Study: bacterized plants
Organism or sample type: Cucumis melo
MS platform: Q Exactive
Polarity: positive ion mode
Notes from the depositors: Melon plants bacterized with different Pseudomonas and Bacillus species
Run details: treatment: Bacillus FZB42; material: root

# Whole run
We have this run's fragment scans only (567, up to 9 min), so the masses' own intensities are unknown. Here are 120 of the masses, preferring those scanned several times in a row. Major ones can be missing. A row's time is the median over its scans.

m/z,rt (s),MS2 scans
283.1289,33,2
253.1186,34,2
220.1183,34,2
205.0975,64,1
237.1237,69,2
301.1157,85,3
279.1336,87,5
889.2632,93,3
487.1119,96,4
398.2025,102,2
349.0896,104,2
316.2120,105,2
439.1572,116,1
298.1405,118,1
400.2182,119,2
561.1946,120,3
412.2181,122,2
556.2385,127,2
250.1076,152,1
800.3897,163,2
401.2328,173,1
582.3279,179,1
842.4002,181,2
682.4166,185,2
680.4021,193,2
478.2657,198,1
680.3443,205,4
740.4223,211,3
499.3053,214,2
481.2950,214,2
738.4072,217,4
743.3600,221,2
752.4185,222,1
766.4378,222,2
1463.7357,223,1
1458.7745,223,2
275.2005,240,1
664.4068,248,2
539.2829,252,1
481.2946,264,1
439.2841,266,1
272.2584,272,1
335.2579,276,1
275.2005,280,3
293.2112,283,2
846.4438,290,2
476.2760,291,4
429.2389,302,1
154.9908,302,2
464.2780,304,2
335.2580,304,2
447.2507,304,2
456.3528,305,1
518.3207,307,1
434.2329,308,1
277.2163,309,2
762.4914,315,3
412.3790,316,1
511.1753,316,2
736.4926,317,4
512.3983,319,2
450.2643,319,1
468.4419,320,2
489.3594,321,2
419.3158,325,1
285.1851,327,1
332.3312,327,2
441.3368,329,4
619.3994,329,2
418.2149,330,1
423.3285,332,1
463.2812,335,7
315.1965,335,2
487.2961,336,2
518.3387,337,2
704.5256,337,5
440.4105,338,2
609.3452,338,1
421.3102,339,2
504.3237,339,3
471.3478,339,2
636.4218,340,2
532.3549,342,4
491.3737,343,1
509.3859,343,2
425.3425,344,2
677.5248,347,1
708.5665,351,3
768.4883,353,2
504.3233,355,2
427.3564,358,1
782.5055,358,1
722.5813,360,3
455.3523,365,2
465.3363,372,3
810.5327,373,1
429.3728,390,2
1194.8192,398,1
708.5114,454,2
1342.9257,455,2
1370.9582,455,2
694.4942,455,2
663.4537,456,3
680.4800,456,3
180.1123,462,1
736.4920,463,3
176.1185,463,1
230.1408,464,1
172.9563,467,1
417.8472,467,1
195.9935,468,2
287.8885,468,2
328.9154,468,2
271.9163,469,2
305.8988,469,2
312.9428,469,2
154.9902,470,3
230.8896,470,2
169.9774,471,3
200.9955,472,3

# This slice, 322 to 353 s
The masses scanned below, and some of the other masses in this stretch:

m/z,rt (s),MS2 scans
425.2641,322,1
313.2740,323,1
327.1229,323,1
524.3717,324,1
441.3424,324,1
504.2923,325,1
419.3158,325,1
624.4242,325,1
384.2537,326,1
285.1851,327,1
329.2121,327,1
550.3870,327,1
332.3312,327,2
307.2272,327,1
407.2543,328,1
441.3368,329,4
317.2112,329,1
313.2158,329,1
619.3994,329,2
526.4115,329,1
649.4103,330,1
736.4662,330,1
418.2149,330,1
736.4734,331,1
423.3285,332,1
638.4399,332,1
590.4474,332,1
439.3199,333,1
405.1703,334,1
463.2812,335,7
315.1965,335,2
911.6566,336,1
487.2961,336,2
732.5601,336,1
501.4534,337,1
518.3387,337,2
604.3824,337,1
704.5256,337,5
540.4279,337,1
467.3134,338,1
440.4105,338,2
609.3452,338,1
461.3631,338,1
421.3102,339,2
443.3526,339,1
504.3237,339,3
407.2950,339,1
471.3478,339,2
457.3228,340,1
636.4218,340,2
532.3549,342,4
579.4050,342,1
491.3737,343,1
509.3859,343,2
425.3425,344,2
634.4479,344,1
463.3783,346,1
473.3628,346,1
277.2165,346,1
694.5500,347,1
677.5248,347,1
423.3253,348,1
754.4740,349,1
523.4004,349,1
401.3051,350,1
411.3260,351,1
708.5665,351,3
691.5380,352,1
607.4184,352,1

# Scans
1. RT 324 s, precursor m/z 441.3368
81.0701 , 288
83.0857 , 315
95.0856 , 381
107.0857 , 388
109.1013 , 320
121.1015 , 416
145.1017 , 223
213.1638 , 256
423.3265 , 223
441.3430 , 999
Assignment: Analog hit: Ergosterol peroxide | CC(C)C(C)C=CC(C)C1CCC2C1(C)CCC1C23C=CC2(CC(O)CCC12C)OO3 | [M+H]+ | delta +12.0000 | +C. Likely C29H44O3, observed as [M+H]+. The formula is firmer than the structure.
Fragment ions: 81.0701 C6H9+ | 83.0857 C6H11+ | 95.0856 C7H11+ | 107.0857 C8H11+ | 109.1013 C8H13+ | 121.1015 C9H13+ | 145.1017 C11H13+ | 423.3265 C29H43O2+ (H2O lost)

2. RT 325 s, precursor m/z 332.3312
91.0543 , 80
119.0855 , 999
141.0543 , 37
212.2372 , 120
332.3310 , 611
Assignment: Composition C23H42N+; not identified further. (p = 1.00).
Fragment ions: 91.0543 C7H7+ | 119.0855 C9H11+ | 212.2372 C14H30N+ | 332.3310 C23H42N+ precursor

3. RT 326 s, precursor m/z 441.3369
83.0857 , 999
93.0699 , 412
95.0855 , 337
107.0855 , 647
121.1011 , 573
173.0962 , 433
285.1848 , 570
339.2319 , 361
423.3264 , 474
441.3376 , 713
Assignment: Composition C29H45O3+; not identified further. (p = 1.00).
Fragment ions: 83.0857 C6H11+ | 93.0699 C7H9+ | 95.0855 C7H11+ | 107.0855 C8H11+ | 121.1011 C9H13+ | 173.0962 C12H13O+ | 285.1848 C19H25O2+ | 339.2319 C23H31O2+ | 423.3264 C29H43O2+ (H2O lost) | 441.3376 C29H45O3+ precursor

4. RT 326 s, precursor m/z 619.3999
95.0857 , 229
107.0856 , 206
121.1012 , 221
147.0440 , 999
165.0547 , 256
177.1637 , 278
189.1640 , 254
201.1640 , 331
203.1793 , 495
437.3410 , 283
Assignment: Tentatively 3-O-cis-Coumaroylmaslinic acid, CC1(C)CCC2(C(=O)O)CCC3(C)C(=CCC4C5(C)CC(O)C(OC(=O)C=Cc6ccc(O)cc6)C(C)(C)C5CCC43C)C2C1 or a related isomer (C39H54O6, [M+H]+). (p = 0.51).
Fragment ions: 95.0857 C7H11+ | 107.0856 C8H11+ | 121.1012 C9H13+ | 147.0440 C9H7O2+ | 165.0547 C9H9O3+ | 177.1637 C13H21+ | 189.1640 C14H21+ | 201.1640 C15H21+ | 203.1793 C15H23+ | 437.3410 C30H45O2+
Chance of each structure for C39H54O6 [M+H]+: 3-O-cis-Coumaroylmaslinic acid, CC1(C)CCC2(C(=O)O)CCC3(C)C(=CCC4C5(C)CC(O)C(OC(=O)C=Cc6ccc(O)cc6)C(C)(C)C5CCC43C)C2C1 (0.12) | CC1CCC2(C(=O)O)CCC3(C)C(=CCC4C5(C)CC(O)C(OC(=O)C=Cc6ccc(O)cc6)C(C)(C)C5CCC43C)C2C1C (0.07) | coumaroylhederagenin, CC1(C)CCC2(C(=O)O)CCC3(C)C(=CCC4C5(C)CCC(O)C(C)(COC(=O)C=Cc6ccc(O)cc6)C5CCC43C)C2C1 (0.03) | not listed (0.78)

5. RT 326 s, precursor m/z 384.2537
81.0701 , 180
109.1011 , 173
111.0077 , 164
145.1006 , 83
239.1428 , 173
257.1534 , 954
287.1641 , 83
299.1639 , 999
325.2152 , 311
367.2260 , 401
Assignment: Composition C24H34NO3+; not identified further. (p = 0.98).
Fragment ions: 81.0701 C6H9+ | 109.1011 C8H13+ | 111.0077 C5H3O3+ | 145.1006 C11H13+ | 239.1428 C17H19O+ | 257.1534 C17H21O2+ | 287.1641 C18H23O3+ (C6H11N lost) | 299.1639 C19H23O3+ (C5H11N lost) | 325.2152 C22H29O2+ (C2H5NO lost) | 367.2260 C24H31O3+ (NH3 lost)

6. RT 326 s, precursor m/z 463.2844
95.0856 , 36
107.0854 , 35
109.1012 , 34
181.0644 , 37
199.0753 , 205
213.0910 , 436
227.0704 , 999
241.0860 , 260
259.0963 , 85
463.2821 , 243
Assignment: Level 4: C30H38O4 | [M+H]+.
Fragment ions: 199.0753 C13H11O2+ | 213.0910 C14H13O2+ | 227.0704 C14H11O3+ | 241.0860 C15H13O3+ | 259.0963 C15H15O4+ | 463.2821 C30H39O4+ precursor

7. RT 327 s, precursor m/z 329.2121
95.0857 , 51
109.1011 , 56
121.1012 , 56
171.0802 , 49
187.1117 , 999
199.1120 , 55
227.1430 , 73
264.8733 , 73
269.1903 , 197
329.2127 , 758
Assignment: Tentatively methyl 7-oxodehydroabietate, COC(=O)C1(C)CCCC2(C)c3ccc(C(C)C)cc3C(=O)CC12 or a related isomer (C21H28O3, [M+H]+). (p = 0.50).
Fragment ions: 95.0857 C7H11+ | 109.1011 C8H13+ | 121.1012 C9H13+ | 171.0802 C12H11O+ | 187.1117 C13H15O+ | 199.1120 C14H15O+ | 227.1430 C16H19O+ | 269.1903 C19H25O+ (C2H4O2 lost) | 329.2127 C21H29O3+ precursor
Chance of each structure for C21H28O3 [M+H]+: methyl 7-oxodehydroabietate, COC(=O)C1(C)CCCC2(C)c3ccc(C(C)C)cc3C(=O)CC12 (0.36) | COC(=O)C1(C)CCCC2(C)c3cc(O)c(C(C)C)cc3C=CC12 (0.06) | C=C(C)c1cc(O)cc2c1CCC1C(C)(C(=O)OC)CCCC21C (0.05) | not listed (0.53)

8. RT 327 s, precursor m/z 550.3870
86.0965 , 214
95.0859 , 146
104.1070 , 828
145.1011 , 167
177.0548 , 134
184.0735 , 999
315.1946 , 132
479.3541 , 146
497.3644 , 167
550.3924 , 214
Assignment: Fragments are those of a lysophosphatidylcholine. Mass fits LPC 20:1, C28H56NO7P, as [M+H]+.
Fragment ions: 86.0965 C5H12N+ | 95.0859 C7H11+ | 104.1070 C5H14NO+ | 145.1011 C11H13+ | 177.0548 C10H9O3+ | 184.0735 C5H15NO4P+ | 315.1946 C13H32O6P+ | 479.3541 C28H50NO3P+• | 497.3644 C28H52NO4P+• | 550.3924 C28H57NO7P+ precursor

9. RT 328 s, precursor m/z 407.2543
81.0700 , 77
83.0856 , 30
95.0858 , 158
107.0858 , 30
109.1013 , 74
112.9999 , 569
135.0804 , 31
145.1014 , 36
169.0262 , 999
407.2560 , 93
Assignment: Ion C20H40O6P+, likely [M+H]+ of C20H39O6P; structure open. (p = 0.79).
Fragment ions: 81.0700 C6H9+ | 95.0858 C7H11+ | 109.1013 C8H13+ | 112.9999 CH6O4P+ | 169.0262 C4H10O5P+ | 407.2560 C20H40O6P+ precursor
Chance of each structure: CCCCCCCCCCCCCCCC(=O)OCC1COP(=O)(OC)O1 as [M+H]+ (in silico) (0.16) | CCCCCCCCCCCCCCCC(=O)OCC(O)COP(=O)(O)OC as [M+H-H2O]+ (0.09) | not listed (0.75)

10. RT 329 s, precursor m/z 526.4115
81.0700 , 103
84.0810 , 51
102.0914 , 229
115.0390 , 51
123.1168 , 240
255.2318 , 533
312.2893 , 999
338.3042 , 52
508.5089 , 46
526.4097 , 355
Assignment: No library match. Formula candidates: C30H56NO6+ 0.87. If C30H56NO6+: assigned product ions: 338.3042 C21H40NO2+, 312.2893 C19H38NO2+, 255.2318 C16H31O2+, 123.1168 C9H15+, 115.0390 C5H7O3+, 81.0700 C6H9+.

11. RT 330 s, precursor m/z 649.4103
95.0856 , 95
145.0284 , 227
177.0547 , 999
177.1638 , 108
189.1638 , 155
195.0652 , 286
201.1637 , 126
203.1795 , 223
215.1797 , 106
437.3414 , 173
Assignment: Tentatively Eucalyptolic acid, COc1cc(C=CC(=O)OC2C(O)CC3(C)C(CCC4(C)C3CC=C3C5CC(C)(C)CCC5(C(=O)O)CCC34C)C2(C)C)ccc1O or a related isomer (C40H56O7, [M+H]+). (p = 0.52).
Fragment ions: 95.0856 C7H11+ | 145.0284 C9H5O2+ | 177.0547 C10H9O3+ | 177.1638 C13H21+ | 189.1638 C14H21+ | 195.0652 C10H11O4+ | 201.1637 C15H21+ | 203.1795 C15H23+ | 215.1797 C16H23+ | 437.3414 C30H45O2+

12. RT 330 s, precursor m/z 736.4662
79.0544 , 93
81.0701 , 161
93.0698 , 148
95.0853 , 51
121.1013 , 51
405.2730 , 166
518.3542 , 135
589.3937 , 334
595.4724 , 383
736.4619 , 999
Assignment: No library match. Formula: undetermined. By mass alone: 121.1013 C9H13+, 95.0853 C7H11+, 93.0698 C7H9+, 81.0701 C6H9+, 79.0544 C6H7+.

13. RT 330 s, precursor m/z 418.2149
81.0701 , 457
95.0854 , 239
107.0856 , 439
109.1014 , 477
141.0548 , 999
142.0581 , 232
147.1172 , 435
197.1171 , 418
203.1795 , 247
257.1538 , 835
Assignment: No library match. Formula: undetermined. By mass alone: 147.1172 C11H15+, 141.0548 C7H9O3+, 109.1014 C8H13+, 107.0856 C8H11+, 95.0854 C7H11+, 81.0701 C6H9+.

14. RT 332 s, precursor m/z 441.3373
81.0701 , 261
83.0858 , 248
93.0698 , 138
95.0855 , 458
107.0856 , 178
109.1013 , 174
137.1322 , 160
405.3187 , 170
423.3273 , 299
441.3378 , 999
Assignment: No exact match. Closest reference: Ergosterol peroxide, CC(C)C(C)C=CC(C)C1CCC2C1(C)CCC1C23C=CC2(CC(O)CCC12C)OO3 ([M+H]+ 429.3363), shifted by +12.0000 (+C). That gives C29H44O3 ([M+H]+). The link is tentative.
Fragment ions: 81.0701 C6H9+ | 83.0858 C6H11+ | 93.0698 C7H9+ | 95.0855 C7H11+ | 107.0856 C8H11+ | 109.1013 C8H13+ | 137.1322 C10H17+ | 423.3273 C29H43O2+ (H2O lost) | 441.3378 C29H45O3+ precursor

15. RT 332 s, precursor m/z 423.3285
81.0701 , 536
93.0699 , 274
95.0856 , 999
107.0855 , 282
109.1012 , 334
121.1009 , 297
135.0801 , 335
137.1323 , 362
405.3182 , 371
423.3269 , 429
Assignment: Best ion formula, uncertain: C29H43O2+. Another ion of the same compound would help confirm this. (p = 0.85).
Fragment ions: 81.0701 C6H9+ | 93.0699 C7H9+ | 95.0856 C7H11+ | 107.0855 C8H11+ | 109.1012 C8H13+ | 121.1009 C9H13+ | 135.0801 C9H11O+ | 137.1323 C10H17+ | 423.3269 C29H43O2+ precursor

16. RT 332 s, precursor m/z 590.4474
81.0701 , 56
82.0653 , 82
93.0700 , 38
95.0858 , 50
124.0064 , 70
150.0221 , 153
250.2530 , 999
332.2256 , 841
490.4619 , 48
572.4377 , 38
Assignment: Ion C32H64NO6S+, likely [M+H]+ of C32H63NO6S; structure open. (p = 0.86).
Fragment ions: 81.0701 C6H9+ | 82.0653 C5H8N+ | 95.0858 C7H11+ | 124.0064 C2H6NO3S+ | 150.0221 C4H8NO3S+ | 250.2530 C17H32N+ | 332.2256 C17H34NO3S+ | 490.4619 C32H60NO2+
Chance of each structure: CC(C)CCCCCCCCCC=CC(O)C(CS(=O)(=O)O)NC(=O)C(O)CCCCCCCCCCC(C)C as [M+H]+ (0.44) | CCCCCCCCCCCCC=CC(O)C(CS(=O)(=O)O)NC(=O)C(O)CCCCCCCCCCCCC as [M+H]+ (0.10) | RIF-1, CC(C)CCCCCCCCCCC(O)C(=O)NC(CS(=O)(=O)O)C(O)CC(O)CCCCCCCCCC(C)C as [M+H-H2O]+ (0.03) | not listed (0.43)

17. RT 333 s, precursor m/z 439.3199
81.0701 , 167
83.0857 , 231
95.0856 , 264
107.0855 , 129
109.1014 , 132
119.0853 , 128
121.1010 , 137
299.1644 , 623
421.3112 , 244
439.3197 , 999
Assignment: Best ion formula, uncertain: C29H43O3+. Another ion of the same compound would help confirm this. (p = 0.74).
Fragment ions: 81.0701 C6H9+ | 83.0857 C6H11+ | 95.0856 C7H11+ | 107.0855 C8H11+ | 109.1014 C8H13+ | 119.0853 C9H11+ | 121.1010 C9H13+ | 299.1644 C19H23O3+ | 421.3112 C29H41O2+ (H2O lost) | 439.3197 C29H43O3+ precursor

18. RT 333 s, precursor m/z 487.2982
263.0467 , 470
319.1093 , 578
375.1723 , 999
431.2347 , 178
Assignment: [M+H]+ of C29H43O4P; best candidate, uncertain: CC(C)(C)c1cc2c(c(C(C)(C)C)c1)OP(=O)(O)Oc1c(cc(C(C)(C)C)cc1C(C)(C)C)C2. (p = 0.54).
Fragment ions: 263.0467 C13H12O4P+ | 319.1093 C17H20O4P+ | 375.1723 C21H28O4P+ | 431.2347 C25H36O4P+ (C4H8 lost)
Chance of each structure for C29H43O4P [M+H]+: CC(C)(C)c1cc2c(c(C(C)(C)C)c1)OP(=O)(O)Oc1c(cc(C(C)(C)C)cc1C(C)(C)C)C2 (0.54) | CC(C)(C)c1ccc2c(C(C)(C)C)c1Cc1c(C(C)(C)C)ccc(c1C(C)(C)C)OP(=O)(O)O2 (0.04) | COP1(=O)Oc2c(cc(C(C)(C)C)cc2C(C)(C)C)-c2cc(C(C)(C)C)cc(C(C)(C)C)c2O1 (0.04) | CC(C)(C)c1cc2c(c(C(C)(C)C)c1)Cc1c(cc(C(C)(C)C)cc1C(C)(C)C)OP(=O)(O)O2 (0.04) | not listed (0.34)

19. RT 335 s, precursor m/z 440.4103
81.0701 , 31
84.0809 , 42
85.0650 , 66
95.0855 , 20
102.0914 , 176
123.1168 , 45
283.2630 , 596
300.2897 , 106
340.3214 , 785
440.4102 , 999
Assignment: Ion C27H54NO3+, likely [M+H]+ of C27H53NO3; structure open. (p = 0.97). Likely class: Fatty Acyls.
Fragment ions: 84.0809 C5H10N+ | 85.0650 C5H9O+ | 102.0914 C5H12NO+ | 123.1168 C9H15+ | 283.2630 C18H35O2+ | 300.2897 C18H38NO2+ | 340.3214 C21H42NO2+ | 440.4102 C27H54NO3+ precursor
Chance of each structure for C27H53NO3 [M+H]+: CCCCCCCCCCCCCCCC(=O)OCCN1C(C)(C)CC(O)CC1(C)C (in silico) (0.20) | not listed (0.80)

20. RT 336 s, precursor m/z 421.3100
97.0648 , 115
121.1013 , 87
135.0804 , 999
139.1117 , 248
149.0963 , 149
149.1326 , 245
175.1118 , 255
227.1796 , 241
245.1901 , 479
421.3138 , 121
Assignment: Best ion formula, uncertain: C29H41O2+. (p = 0.81).
Fragment ions: 97.0648 C6H9O+ | 121.1013 C9H13+ | 135.0804 C9H11O+ | 139.1117 C9H15O+ | 149.0963 C10H13O+ | 149.1326 C11H17+ | 175.1118 C12H15O+ | 227.1796 C17H23+ | 245.1901 C17H25O+ | 421.3138 C29H41O2+ precursor

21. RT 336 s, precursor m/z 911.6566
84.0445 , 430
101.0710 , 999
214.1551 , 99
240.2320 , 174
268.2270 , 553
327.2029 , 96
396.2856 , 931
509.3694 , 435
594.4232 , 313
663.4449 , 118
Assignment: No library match. Formula: undetermined. By mass alone: 101.0710 C4H9N2O+, 84.0445 C4H6NO+.

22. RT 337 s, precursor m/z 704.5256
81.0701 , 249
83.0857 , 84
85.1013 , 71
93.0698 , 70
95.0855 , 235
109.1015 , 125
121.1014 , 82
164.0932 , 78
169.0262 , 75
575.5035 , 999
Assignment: Composition C38H75NO8P+; not identified further. (p = 1.00).
Fragment ions: 81.0701 C6H9+ | 83.0857 C6H11+ | 85.1013 C6H13+ | 93.0698 C7H9+ | 95.0855 C7H11+ | 109.1015 C8H13+ | 121.1014 C9H13+ | 169.0262 C4H10O5P+ | 575.5035 C37H67O4+

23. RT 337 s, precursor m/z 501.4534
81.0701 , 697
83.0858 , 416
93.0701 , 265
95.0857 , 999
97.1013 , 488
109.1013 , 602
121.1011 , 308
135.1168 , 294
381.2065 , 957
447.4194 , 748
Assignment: Ion C30H61O5+, likely [M+H]+ of C30H60O5; structure open. (p = 0.94).
Fragment ions: 81.0701 C6H9+ | 83.0858 C6H11+ | 93.0701 C7H9+ | 95.0857 C7H11+ | 97.1013 C7H13+ | 109.1013 C8H13+ | 121.1011 C9H13+ | 135.1168 C10H15+ | 447.4194 C30H55O2+ (3 H2O lost)
Chance of each structure for C30H60O5 [M+H]+: 15,28,30-trihydroxytriacontanoic acid, O=C(O)CCCCCCCCCCCCCC(O)CCCCCCCCCCCCC(O)CCO (0.06) | 2-[2,2,3,3-tetrakis(2-hydroxyethyl)cycloicosyl]ethanol, OCCC1CCCCCCCCCCCCCCCCCC(CCO)(CCO)C1(CCO)CCO (0.04) | not listed (0.90)

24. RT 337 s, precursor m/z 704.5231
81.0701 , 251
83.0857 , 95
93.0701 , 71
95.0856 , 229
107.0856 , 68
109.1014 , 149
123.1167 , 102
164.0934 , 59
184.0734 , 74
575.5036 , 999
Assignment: Composition C38H75NO8P+; not identified further. (p = 1.00).
Fragment ions: 81.0701 C6H9+ | 83.0857 C6H11+ | 93.0701 C7H9+ | 95.0856 C7H11+ | 107.0856 C8H11+ | 109.1014 C8H13+ | 123.1167 C9H15+ | 184.0734 C5H15NO4P+ | 575.5036 C37H67O4+

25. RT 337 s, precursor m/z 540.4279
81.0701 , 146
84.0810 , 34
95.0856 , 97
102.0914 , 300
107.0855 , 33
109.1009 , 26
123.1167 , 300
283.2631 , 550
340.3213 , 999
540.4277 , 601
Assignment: Ion C31H58NO6+, likely [M+H]+ of C31H57NO6; structure open. (p = 0.96).
Fragment ions: 81.0701 C6H9+ | 95.0856 C7H11+ | 102.0914 C5H12NO+ | 123.1167 C9H15+ | 283.2631 C18H35O2+ | 340.3213 C21H42NO2+ | 540.4277 C31H58NO6+ precursor
Chance of each structure for C31H57NO6 [M+H]+: CCCCCCCCCCCCCCCC(=O)OCCN1C(C)(C)CC(OC(=O)CCC(=O)O)CC1(C)C (in silico) (0.23) | not listed (0.77)

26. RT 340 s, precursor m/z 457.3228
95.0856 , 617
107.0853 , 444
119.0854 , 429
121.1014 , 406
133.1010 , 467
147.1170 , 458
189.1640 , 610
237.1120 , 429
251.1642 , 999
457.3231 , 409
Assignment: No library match. Formula: undetermined. By mass alone: 147.1170 C11H15+, 133.1010 C10H13+, 121.1014 C9H13+, 119.0854 C9H11+, 107.0853 C8H11+, 95.0856 C7H11+.

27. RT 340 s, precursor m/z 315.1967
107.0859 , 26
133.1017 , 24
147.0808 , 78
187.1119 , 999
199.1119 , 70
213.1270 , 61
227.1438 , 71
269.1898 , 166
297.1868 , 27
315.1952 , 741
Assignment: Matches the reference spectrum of 1,4a-dimethyl-9-oxo-7-propan-2-yl-3,4,10,10a-tetrahydro-2H-phenanthrene-1-carboxylic acid. Formula C20H26O3, ion [M+H]+, structure C12CC(=O)c3cc(C(C)C)ccc3C1(C)CCCC2(C)C(=O)O.
Fragment ions: 147.0808 C10H11O+ | 187.1119 C13H15O+ | 199.1119 C14H15O+ | 213.1270 C15H17O+ | 227.1438 C16H19O+ (C4H8O2 lost) | 269.1898 C19H25O+ (CH2O2 lost) | 315.1952 C20H27O3+ precursor

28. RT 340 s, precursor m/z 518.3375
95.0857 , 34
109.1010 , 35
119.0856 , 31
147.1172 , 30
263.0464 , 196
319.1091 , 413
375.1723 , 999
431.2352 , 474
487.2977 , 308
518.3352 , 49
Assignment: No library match. Formula candidates: C32H44N3O3+ 0.14.

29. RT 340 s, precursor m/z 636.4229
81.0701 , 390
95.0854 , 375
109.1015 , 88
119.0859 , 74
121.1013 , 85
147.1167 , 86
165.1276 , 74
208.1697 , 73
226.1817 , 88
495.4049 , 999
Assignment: Composition C32H63NO9P+; not identified further. (p = 0.98).
Fragment ions: 81.0701 C6H9+ | 95.0854 C7H11+ | 109.1015 C8H13+ | 119.0859 C9H11+ | 121.1013 C9H13+ | 147.1167 C11H15+ | 165.1276 C11H17O+ | 208.1697 C13H22NO+ | 495.4049 C30H55O5+

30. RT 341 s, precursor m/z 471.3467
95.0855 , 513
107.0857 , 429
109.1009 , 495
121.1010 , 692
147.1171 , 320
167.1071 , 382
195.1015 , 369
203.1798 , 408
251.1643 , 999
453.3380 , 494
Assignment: Composition C30H47O4+; not identified further. (p = 1.00).
Fragment ions: 95.0855 C7H11+ | 107.0857 C8H11+ | 109.1009 C8H13+ | 121.1010 C9H13+ | 147.1171 C11H15+ | 167.1071 C10H15O2+ | 195.1015 C11H15O3+ | 203.1798 C15H23+ | 251.1643 C15H23O3+ | 453.3380 C30H45O3+ (H2O lost)

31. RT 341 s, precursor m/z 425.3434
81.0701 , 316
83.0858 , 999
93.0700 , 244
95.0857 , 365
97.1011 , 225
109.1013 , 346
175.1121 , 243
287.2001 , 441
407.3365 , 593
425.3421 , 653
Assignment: Composition C29H45O2+; not identified further. (p = 1.00). Likely class: Steroids and steroid derivatives.
Fragment ions: 81.0701 C6H9+ | 83.0858 C6H11+ | 93.0700 C7H9+ | 95.0857 C7H11+ | 97.1011 C7H13+ | 109.1013 C8H13+ | 175.1121 C12H15O+ | 287.2001 C19H27O2+ | 425.3421 C29H45O2+ precursor

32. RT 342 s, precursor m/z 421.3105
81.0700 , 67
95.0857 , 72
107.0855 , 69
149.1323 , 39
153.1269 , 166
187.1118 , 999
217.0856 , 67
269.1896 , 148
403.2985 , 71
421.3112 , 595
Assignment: Composition C29H41O2+; not identified further. (p = 0.99).
Fragment ions: 81.0700 C6H9+ | 95.0857 C7H11+ | 107.0855 C8H11+ | 153.1269 C10H17O+ | 187.1118 C13H15O+ | 269.1896 C19H25O+ | 403.2985 C29H39O+ (H2O lost) | 421.3112 C29H41O2+ precursor

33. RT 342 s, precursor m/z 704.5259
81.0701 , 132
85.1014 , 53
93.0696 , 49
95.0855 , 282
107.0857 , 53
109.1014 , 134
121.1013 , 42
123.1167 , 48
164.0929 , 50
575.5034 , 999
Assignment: Tentatively CCCCCC=CCC=CCCCCCCCC(=O)OC(COC(=O)CCCCCCCCCCCCCCC)COP(=O)(O)OC or a related isomer (C38H71O8P, [M+NH4]+). (p = 0.55).
Fragment ions: 81.0701 C6H9+ | 85.1014 C6H13+ | 93.0696 C7H9+ | 95.0855 C7H11+ | 107.0857 C8H11+ | 109.1014 C8H13+ | 121.1013 C9H13+ | 123.1167 C9H15+ | 575.5034 C37H67O4+

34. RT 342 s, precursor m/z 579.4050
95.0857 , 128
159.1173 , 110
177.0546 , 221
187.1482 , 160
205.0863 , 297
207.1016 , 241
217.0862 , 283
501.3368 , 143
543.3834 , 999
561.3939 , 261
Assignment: Best ion formula, uncertain: C37H55O5+. (p = 0.59).
Fragment ions: 95.0857 C7H11+ | 159.1173 C12H15+ | 177.0546 C10H9O3+ | 187.1482 C14H19+ | 205.0863 C12H13O3+ | 207.1016 C12H15O3+ | 217.0862 C13H13O3+ | 501.3368 C34H45O3+ | 543.3834 C37H51O3+ (2 H2O lost) | 561.3939 C37H53O4+ (H2O lost)

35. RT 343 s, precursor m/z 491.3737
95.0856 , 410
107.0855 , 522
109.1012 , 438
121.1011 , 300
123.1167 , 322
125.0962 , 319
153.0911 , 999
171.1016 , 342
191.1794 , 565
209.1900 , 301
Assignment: Composition C30H51O5+; not identified further. (p = 0.99).
Fragment ions: 95.0856 C7H11+ | 107.0855 C8H11+ | 109.1012 C8H13+ | 121.1011 C9H13+ | 123.1167 C9H15+ | 125.0962 C8H13O+ | 153.0911 C9H13O2+ | 171.1016 C9H15O3+ | 191.1794 C14H23+ | 209.1900 C14H25O+

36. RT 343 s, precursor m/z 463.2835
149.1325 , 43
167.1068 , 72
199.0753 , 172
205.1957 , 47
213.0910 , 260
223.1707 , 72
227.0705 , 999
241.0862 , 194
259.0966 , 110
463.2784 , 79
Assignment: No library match. Formula candidates: C30H39O4+ 0.40.

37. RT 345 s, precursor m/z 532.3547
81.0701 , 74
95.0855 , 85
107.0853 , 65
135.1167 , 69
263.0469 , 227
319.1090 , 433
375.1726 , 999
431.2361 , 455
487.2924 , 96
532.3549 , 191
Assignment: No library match. Formula candidates: C31H51NO4P+ 0.67. If right, neutral C31H50NO4P, [M+H]+. If C31H51NO4P+: fragments: 431.2361 C25H36O4P+, 375.1726 C21H28O4P+, 319.1090 C17H20O4P+, 263.0469 C13H12O4P+, 135.1167 C10H15+, 107.0853 C8H11+, 95.0855 C7H11+, 81.0701 C6H9+.

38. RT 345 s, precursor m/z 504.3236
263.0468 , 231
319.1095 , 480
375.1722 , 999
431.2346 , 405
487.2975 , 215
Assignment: Comes out with scan 18, and together they fit one molecule, C29H43O4P, as [M+H]+ there and [M+NH4]+ here. [M+NH4]+ of C29H43O4P; best candidate, uncertain: CC(C)(C)c1cc2c(c(C(C)(C)C)c1)OP(=O)(O)Oc1c(cc(C(C)(C)C)cc1C(C)(C)C)C2. (p = 0.63).
Fragment ions: 263.0468 C13H12O4P+ | 319.1095 C17H20O4P+ | 375.1722 C21H28O4P+ | 431.2346 C25H36O4P+ (C4H11N lost) | 487.2975 C29H44O4P+ (NH3 lost)
Chance of each structure for C29H43O4P [M+NH4]+: CC(C)(C)c1cc2c(c(C(C)(C)C)c1)OP(=O)(O)Oc1c(cc(C(C)(C)C)cc1C(C)(C)C)C2 (0.63) | not listed (0.37)

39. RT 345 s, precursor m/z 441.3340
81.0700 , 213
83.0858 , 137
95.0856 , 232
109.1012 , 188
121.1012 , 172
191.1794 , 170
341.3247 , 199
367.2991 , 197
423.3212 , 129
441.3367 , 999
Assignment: Best ion formula, uncertain: C27H46NaO3+. (p = 0.79).
Fragment ions: 81.0700 C6H9+ | 83.0858 C6H11+ | 95.0856 C7H11+ | 109.1012 C8H13+ | 121.1012 C9H13+ | 191.1794 C14H23+ | 441.3367 C27H46NaO3+ precursor
Chance of each structure for C27H46O3 [M+Na]+: cholestan-6-oxo-3,5-diol (LMST01010126), CC(C)CCCC(C)C1CCC2C3CC(=O)C4(O)CC(O)CCC4(C)C3CCC12C (0.22) | Secosterol-A, CC(C)CCCC(C)C1CCC2C(CC=O)C(C3(C)CCC(O)CC3=O)CCC12C (0.03) | not listed (0.75)

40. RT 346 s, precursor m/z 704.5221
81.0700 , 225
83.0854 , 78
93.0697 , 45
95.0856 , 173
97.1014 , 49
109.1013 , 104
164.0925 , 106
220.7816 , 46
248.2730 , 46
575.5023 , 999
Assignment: Tentatively CCCCCC=CCC=CCCCCCCCC(=O)OC(COC(=O)CCCCCCCCCCCCCCC)COP(=O)(O)OC or a related isomer (C38H71O8P, [M+NH4]+). (p = 0.53). Likely class: Glycerophospholipids.
Fragment ions: 81.0700 C6H9+ | 83.0854 C6H11+ | 93.0697 C7H9+ | 95.0856 C7H11+ | 97.1014 C7H13+ | 109.1013 C8H13+ | 164.0925 C6H14NO4+ | 575.5023 C37H67O4+

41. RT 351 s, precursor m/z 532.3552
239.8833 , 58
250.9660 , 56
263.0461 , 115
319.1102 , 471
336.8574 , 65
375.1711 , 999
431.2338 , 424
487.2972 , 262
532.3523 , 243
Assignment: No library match. Formula candidates: C31H51NO4P+ 0.31. Precursor loses C2H7N to 487.2972.

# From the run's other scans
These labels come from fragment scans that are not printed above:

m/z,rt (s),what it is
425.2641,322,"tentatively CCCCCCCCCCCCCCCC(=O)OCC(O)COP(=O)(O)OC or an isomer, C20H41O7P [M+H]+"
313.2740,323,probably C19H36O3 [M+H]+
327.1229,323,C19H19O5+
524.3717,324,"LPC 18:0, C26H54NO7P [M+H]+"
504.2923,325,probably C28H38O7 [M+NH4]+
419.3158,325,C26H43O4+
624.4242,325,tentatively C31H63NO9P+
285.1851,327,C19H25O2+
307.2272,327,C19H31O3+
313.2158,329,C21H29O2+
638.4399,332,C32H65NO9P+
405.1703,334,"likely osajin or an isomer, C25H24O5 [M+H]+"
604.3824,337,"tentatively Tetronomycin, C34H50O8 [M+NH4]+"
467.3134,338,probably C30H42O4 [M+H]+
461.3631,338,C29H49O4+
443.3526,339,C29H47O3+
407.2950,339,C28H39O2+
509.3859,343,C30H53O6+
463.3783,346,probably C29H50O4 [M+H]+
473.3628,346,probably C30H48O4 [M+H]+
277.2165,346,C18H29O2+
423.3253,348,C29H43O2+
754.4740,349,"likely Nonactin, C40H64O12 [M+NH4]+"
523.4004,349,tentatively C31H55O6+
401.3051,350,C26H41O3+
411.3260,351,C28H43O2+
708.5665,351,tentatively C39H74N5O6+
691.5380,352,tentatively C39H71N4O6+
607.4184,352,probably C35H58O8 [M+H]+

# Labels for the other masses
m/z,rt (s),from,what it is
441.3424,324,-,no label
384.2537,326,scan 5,C24H34NO3+
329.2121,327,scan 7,"tentatively methyl 7-oxodehydroabietate or an isomer, C21H28O3 [M+H]+"
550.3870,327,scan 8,"LPC 20:1, C28H56NO7P [M+H]+"
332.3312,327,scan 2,C23H42N+
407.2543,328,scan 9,probably C20H39O6P [M+H]+
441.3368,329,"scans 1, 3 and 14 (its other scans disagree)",probably C29H44O3 [M+H]+
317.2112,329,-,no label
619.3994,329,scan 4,"tentatively 3-O-cis-Coumaroylmaslinic acid or an isomer, C39H54O6 [M+H]+"
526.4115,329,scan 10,no label
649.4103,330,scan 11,"tentatively Eucalyptolic acid or an isomer, C40H56O7 [M+H]+"
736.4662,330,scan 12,no label
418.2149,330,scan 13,no label
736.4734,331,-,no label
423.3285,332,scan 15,tentatively C29H43O2+
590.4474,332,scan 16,probably C32H63NO6S [M+H]+
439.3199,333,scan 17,tentatively C29H43O3+
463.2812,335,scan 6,probably C30H38O4 [M+H]+
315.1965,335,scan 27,"putatively 1,4a-dimethyl-9-oxo-7-propan-2-yl-3,4,10,10a-tetrahydro-2H-phenanthrene-1-carboxylic acid, C20H26O3 [M+H]+"
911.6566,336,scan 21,no label
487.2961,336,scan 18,"tentatively CC(C)(C)c1cc2c(c(C(C)(C)C)c1)OP(=O)(O)Oc1c(cc(C(C)(C)C)cc1C(C)(C)C)C2, C29H43O4P [M+H]+, usually a lab contaminant"
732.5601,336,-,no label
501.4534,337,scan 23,probably C30H60O5 [M+H]+
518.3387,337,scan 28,no label
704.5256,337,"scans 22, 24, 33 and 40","tentatively CCCCCC=CCC=CCCCCCCCC(=O)OC(COC(=O)CCCCCCCCCCCCCCC)COP(=O)(O)OC or an isomer, C38H71O8P [M+NH4]+"
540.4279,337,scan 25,probably C31H57NO6 [M+H]+
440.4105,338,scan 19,probably C27H53NO3 [M+H]+
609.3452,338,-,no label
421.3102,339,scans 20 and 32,tentatively C29H41O2+
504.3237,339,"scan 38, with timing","probably [M+NH4]+ of the molecule that gives 487.2961 (C29H43O4P), usually a lab contaminant"
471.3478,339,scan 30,C30H47O4+
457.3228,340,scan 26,no label
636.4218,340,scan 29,C32H63NO9P+
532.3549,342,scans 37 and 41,no label
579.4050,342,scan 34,tentatively C37H55O5+
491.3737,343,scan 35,C30H51O5+
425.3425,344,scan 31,C29H45O2+
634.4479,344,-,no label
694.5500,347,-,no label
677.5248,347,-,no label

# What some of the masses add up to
- At 336 s, 2 masses probably come from one molecule, tentatively CC(C)(C)c1cc2c(c(C(C)(C)C)c1)OP(=O)(O)Oc1c(cc(C(C)(C)C)cc1C(C)(C)C)C2 (C29H43O4P), usually a lab contaminant: 487.2961 [M+H]+ and 504.3237 [M+NH4]+.